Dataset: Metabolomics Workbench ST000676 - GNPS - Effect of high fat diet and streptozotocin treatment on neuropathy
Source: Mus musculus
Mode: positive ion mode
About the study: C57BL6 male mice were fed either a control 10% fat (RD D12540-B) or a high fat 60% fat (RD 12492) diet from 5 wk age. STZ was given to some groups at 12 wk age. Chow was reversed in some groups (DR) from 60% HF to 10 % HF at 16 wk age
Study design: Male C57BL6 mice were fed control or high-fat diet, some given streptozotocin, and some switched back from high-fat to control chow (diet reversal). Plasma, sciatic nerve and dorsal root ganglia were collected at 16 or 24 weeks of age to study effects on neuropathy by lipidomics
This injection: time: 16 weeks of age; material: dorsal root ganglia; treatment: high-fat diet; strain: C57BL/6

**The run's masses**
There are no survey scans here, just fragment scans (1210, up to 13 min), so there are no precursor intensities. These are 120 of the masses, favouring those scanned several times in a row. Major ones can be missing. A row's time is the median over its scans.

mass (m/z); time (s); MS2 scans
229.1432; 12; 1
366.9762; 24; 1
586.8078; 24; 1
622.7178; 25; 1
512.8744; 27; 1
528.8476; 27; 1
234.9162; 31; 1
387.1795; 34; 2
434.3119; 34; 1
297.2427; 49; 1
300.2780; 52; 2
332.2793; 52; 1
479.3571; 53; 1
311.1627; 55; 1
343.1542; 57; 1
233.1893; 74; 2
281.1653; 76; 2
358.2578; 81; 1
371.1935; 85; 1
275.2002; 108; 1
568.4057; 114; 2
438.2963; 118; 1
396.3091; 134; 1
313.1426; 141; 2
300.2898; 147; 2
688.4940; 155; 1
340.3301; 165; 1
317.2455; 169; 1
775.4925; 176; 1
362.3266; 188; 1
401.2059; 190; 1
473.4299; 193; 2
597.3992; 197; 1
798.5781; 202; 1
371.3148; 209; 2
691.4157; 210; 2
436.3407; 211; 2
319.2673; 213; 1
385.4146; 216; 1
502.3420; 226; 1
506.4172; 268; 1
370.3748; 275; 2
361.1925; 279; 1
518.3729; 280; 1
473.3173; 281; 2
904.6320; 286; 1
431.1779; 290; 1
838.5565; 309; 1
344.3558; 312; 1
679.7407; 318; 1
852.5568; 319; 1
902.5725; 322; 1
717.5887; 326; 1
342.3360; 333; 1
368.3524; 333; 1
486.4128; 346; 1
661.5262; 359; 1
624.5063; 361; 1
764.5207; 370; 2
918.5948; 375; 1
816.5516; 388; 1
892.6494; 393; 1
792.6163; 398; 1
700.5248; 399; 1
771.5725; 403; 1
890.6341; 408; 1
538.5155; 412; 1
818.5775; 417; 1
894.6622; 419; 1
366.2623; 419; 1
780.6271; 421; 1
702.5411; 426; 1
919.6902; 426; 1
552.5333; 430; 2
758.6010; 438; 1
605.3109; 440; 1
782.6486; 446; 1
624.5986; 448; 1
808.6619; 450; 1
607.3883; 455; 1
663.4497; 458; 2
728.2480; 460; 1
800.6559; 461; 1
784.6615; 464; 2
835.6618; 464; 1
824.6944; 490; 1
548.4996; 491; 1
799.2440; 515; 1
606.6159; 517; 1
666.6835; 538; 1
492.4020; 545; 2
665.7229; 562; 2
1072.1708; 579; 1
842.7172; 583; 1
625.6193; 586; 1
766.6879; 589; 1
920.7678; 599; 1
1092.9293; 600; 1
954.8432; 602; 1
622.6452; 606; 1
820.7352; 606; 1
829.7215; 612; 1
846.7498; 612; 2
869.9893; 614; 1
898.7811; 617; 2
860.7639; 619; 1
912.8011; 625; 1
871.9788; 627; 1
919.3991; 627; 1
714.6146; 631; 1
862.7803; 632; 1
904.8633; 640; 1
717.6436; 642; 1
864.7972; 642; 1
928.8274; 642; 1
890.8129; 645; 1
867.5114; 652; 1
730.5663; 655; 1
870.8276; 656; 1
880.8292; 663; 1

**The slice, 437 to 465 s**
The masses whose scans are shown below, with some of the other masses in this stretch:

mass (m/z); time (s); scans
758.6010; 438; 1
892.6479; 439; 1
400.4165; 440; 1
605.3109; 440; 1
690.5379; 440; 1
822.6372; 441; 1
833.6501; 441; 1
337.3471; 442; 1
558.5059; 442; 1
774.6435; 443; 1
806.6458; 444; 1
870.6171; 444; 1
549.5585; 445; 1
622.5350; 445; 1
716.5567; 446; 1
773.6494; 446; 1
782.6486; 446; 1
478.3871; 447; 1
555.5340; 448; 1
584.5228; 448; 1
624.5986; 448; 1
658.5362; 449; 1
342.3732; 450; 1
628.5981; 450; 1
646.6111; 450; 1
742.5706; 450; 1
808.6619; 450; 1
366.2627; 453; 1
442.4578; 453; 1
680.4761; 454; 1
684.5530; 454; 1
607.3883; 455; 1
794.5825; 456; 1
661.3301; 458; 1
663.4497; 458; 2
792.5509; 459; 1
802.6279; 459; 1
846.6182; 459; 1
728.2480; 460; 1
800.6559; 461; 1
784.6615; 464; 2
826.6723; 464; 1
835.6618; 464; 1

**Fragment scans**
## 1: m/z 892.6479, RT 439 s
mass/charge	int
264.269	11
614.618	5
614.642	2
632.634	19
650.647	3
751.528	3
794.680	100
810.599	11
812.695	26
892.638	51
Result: The ion is C48H94NO11S+.

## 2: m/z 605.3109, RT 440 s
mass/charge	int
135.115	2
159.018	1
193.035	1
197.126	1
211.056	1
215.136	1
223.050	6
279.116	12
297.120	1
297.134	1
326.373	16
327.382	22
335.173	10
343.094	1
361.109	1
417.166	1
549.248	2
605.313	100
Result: The ion is C33H51O6P2+. A better scan would help confirm this.

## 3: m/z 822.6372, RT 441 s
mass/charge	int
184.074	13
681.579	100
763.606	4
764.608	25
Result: C48H89NO7P+; most likely C48H88NO7P as [M+H]+. No structure assigned.
Peak formulas, by exact mass: m/z 184.074 C5H15NO4P+; m/z 764.608 C46H85O6P+•

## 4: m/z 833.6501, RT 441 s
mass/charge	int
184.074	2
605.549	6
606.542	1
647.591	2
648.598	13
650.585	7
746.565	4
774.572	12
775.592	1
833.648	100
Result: C47H91N2NaO6P+; most likely C47H91N2O6P as [M+Na]+. No structure assigned.
Peak formulas, by exact mass: m/z 746.565 C42H80N2NaO5P+•; m/z 833.648 precursor

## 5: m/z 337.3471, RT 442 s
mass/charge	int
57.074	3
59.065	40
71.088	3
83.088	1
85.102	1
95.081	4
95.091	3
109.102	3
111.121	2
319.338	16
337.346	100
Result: Losses from the precursor: H2O to 319.338. Low-mass fragments fit 109.102 C8H13+.

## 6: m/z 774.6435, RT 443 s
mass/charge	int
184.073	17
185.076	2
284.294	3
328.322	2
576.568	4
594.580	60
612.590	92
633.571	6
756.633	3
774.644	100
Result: Likely the lipid HexCer 38:0;O3 (C44H87NO9, [M+H]+).
Peak formulas, by exact mass: m/z 576.568 C38H74NO2+; m/z 594.580 C38H76NO3+; m/z 612.590 C38H78NO4+; m/z 633.571 C37H77O7+; m/z 774.644 precursor

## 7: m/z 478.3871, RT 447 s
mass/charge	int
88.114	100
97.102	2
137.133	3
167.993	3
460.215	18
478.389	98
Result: Ion formula probably C29H52NO4+. A better scan would help confirm this.

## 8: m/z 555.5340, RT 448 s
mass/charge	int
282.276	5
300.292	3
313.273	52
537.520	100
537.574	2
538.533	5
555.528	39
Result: The ion is C35H71O4+. A better scan would help confirm this.

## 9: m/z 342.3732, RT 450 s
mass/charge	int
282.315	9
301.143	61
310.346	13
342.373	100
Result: Ion formula probably C22H48NO+.

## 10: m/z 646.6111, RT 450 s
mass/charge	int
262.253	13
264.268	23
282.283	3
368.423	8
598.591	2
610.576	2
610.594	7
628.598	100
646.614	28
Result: The ion is C42H80NO3+.

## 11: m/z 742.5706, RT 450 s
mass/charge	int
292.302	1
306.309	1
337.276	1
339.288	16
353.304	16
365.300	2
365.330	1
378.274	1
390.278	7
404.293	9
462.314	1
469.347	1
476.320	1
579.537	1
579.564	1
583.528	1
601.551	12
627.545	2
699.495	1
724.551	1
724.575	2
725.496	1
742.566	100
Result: Ranked ion formulas (unconfirmed): C40H82NNaO7P+, score 0.41. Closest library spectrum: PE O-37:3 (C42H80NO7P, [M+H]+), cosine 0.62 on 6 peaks; too weak to name it. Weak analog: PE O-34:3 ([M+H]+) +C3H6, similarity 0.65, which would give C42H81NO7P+.

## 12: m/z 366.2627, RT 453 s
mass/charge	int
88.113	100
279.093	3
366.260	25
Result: Ion formula probably C21H36NO4+. A better scan would help confirm this.

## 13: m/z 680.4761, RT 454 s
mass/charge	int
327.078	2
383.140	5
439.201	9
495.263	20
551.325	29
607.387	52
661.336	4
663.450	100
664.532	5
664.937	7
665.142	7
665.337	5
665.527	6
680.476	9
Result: [M+NH4]+ of C42H63O4P; best candidate, uncertain: Tris(2,4-di-tert-butylphenyl)phosphate, CC(C)(C)c1ccc(OP(=O)(Oc2ccc(C(C)(C)C)cc2C(C)(C)C)Oc2ccc(C(C)(C)C)cc2C(C)(C)C)c(C(C)(C)C)c1. Likely class: Organic phosphoric acids and derivatives.
Peak formulas, by exact mass: m/z 383.140 C22H24O4P+; m/z 439.201 C26H32O4P+; m/z 495.263 C30H40O4P+; m/z 551.325 C34H48O4P+; m/z 607.387 C38H56O4P+ (C4H11N lost); m/z 663.450 C42H64O4P+ (NH3 lost); m/z 680.476 precursor
Possible structures for C42H63O4P [M+NH4]+ (probability): Tris(2,4-di-tert-butylphenyl)phosphate, CC(C)(C)c1ccc(OP(=O)(Oc2ccc(C(C)(C)C)cc2C(C)(C)C)Oc2ccc(C(C)(C)C)cc2C(C)(C)C)c(C(C)(C)C)c1 (0.60); tris(3,5-ditert-butylphenyl) phosphate, CC(C)(C)c1cc(OP(=O)(Oc2cc(C(C)(C)C)cc(C(C)(C)C)c2)Oc2cc(C(C)(C)C)cc(C(C)(C)C)c2)cc(C(C)(C)C)c1 (0.04); something else (0.36)

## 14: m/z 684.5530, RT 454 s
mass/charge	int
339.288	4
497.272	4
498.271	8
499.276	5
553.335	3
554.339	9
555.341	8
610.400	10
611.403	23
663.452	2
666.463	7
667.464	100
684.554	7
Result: Ion formula probably C43H74NO5+. Much of the strong signal is not assigned to this ion.

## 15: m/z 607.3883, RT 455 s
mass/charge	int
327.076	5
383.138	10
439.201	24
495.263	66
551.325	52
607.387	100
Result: C38H56O4P+; most likely C38H55O4P as [M+H]+. No structure assigned. Likely class: Organic phosphoric acids and derivatives.
Peak formulas, by exact mass: m/z 327.076 C18H16O4P+; m/z 439.201 C26H32O4P+; m/z 495.263 C30H40O4P+; m/z 551.325 C34H48O4P+ (C4H8 lost); m/z 607.387 precursor
Possible structures for C38H55O4P [M+H]+ (probability): CC(C)(C)c1ccc(OP(=O)(Oc2ccc(C(C)(C)C)cc2C(C)(C)C)Oc2ccc(C(C)(C)C)cc2C(C)(C)C)cc1 (in silico) (0.16); (2-tert-butylphenyl) bis(2,4-ditert-butylphenyl) phosphate, CC(C)(C)c1ccc(OP(=O)(Oc2ccccc2C(C)(C)C)Oc2ccc(C(C)(C)C)cc2C(C)(C)C)c(C(C)(C)C)c1 (0.04); something else (0.80)

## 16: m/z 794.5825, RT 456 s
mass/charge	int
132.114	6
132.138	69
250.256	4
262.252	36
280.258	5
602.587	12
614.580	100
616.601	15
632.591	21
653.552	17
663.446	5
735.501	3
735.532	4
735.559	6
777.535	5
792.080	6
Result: Low-mass fragments fit 132.138 C7H18NO+, 132.114 C5H14N3O+.

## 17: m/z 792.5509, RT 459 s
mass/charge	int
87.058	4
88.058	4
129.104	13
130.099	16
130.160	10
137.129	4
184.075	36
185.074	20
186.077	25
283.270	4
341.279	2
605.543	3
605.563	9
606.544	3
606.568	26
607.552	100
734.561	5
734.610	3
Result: Ion formula probably C45H79NO8P+.
Peak formulas, by exact mass: m/z 130.160 C8H20N+; m/z 186.077 C8H12NO4+; m/z 605.563 C43H73O+

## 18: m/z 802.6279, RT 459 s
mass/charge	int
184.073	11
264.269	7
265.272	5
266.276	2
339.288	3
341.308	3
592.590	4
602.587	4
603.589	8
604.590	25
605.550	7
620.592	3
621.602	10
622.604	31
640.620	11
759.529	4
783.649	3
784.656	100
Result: Ion formula probably C45H89NO8P+. A better scan would help confirm this.

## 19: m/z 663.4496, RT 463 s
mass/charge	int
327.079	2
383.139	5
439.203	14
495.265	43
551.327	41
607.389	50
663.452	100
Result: Comes out with scan 13, and together they fit one molecule, C42H63O4P, as [M+NH4]+ there and [M+H]+ here. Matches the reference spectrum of Tris(2,4-di-tert-butylphenyl)phosphate. Formula C42H63O4P, ion [M+H]+, structure CC(C)(C)c1ccc(OP(=O)(Oc2ccc(C(C)(C)C)cc2C(C)(C)C)Oc2ccc(C(C)(C)C)cc2C(C)(C)C)c(C(C)(C)C)c1. A positional isomer or stereoisomer could give the same spectrum.
Peak formulas, by exact mass: m/z 383.139 C22H24O4P+; m/z 439.203 C26H32O4P+; m/z 495.265 C30H40O4P+; m/z 551.327 C34H48O4P+; m/z 607.389 C38H56O4P+ (C4H8 lost); m/z 663.452 precursor

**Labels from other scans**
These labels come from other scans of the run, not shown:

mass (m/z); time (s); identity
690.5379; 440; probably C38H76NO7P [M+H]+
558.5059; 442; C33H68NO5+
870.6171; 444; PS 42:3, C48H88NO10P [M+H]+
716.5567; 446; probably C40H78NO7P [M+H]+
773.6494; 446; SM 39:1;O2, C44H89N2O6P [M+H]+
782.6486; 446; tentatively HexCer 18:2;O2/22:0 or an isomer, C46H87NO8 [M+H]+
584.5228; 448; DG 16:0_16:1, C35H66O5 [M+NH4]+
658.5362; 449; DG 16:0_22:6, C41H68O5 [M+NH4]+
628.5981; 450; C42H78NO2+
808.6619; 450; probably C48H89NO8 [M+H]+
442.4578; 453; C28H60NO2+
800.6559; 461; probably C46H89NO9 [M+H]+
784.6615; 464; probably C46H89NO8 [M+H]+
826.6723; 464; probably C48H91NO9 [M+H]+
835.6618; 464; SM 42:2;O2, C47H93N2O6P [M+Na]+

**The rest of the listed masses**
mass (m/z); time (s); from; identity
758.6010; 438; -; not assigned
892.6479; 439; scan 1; probably C48H94NO11S+
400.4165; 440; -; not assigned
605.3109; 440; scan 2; probably C33H51O6P2+
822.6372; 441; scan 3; probably C48H88NO7P [M+H]+
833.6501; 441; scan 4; probably C47H91N2O6P [M+Na]+
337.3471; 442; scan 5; not assigned
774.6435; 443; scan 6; likely HexCer 38:0;O3, C44H87NO9 [M+H]+
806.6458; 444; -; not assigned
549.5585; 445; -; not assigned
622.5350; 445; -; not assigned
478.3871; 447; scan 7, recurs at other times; tentatively C29H52NO4+ (perhaps background, or a peak's tail)
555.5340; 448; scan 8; probably C35H71O4+
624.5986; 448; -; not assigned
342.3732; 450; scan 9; tentatively C22H48NO+
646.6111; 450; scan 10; probably C42H80NO3+
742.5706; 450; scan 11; not assigned
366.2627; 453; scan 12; tentatively C21H36NO4+
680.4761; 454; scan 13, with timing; probably [M+NH4]+ of the molecule that gives 663.4497 (putatively Tris(2,4-di-tert-butylphenyl)phosphate), usually a lab contaminant
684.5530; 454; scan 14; tentatively C43H74NO5+ (the spectrum may be mixed)
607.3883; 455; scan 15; probably C38H55O4P [M+H]+
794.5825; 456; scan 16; not assigned
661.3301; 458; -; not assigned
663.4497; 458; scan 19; putatively Tris(2,4-di-tert-butylphenyl)phosphate, C42H63O4P [M+H]+, usually a lab contaminant
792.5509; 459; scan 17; tentatively C45H79NO8P+
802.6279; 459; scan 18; tentatively C45H89NO8P+
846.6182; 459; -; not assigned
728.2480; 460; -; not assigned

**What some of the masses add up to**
- At 458 s, 2 masses probably come from one molecule, putatively Tris(2,4-di-tert-butylphenyl)phosphate (C42H63O4P), usually a lab contaminant: 663.4497 [M+H]+ and 680.4761 [M+NH4]+.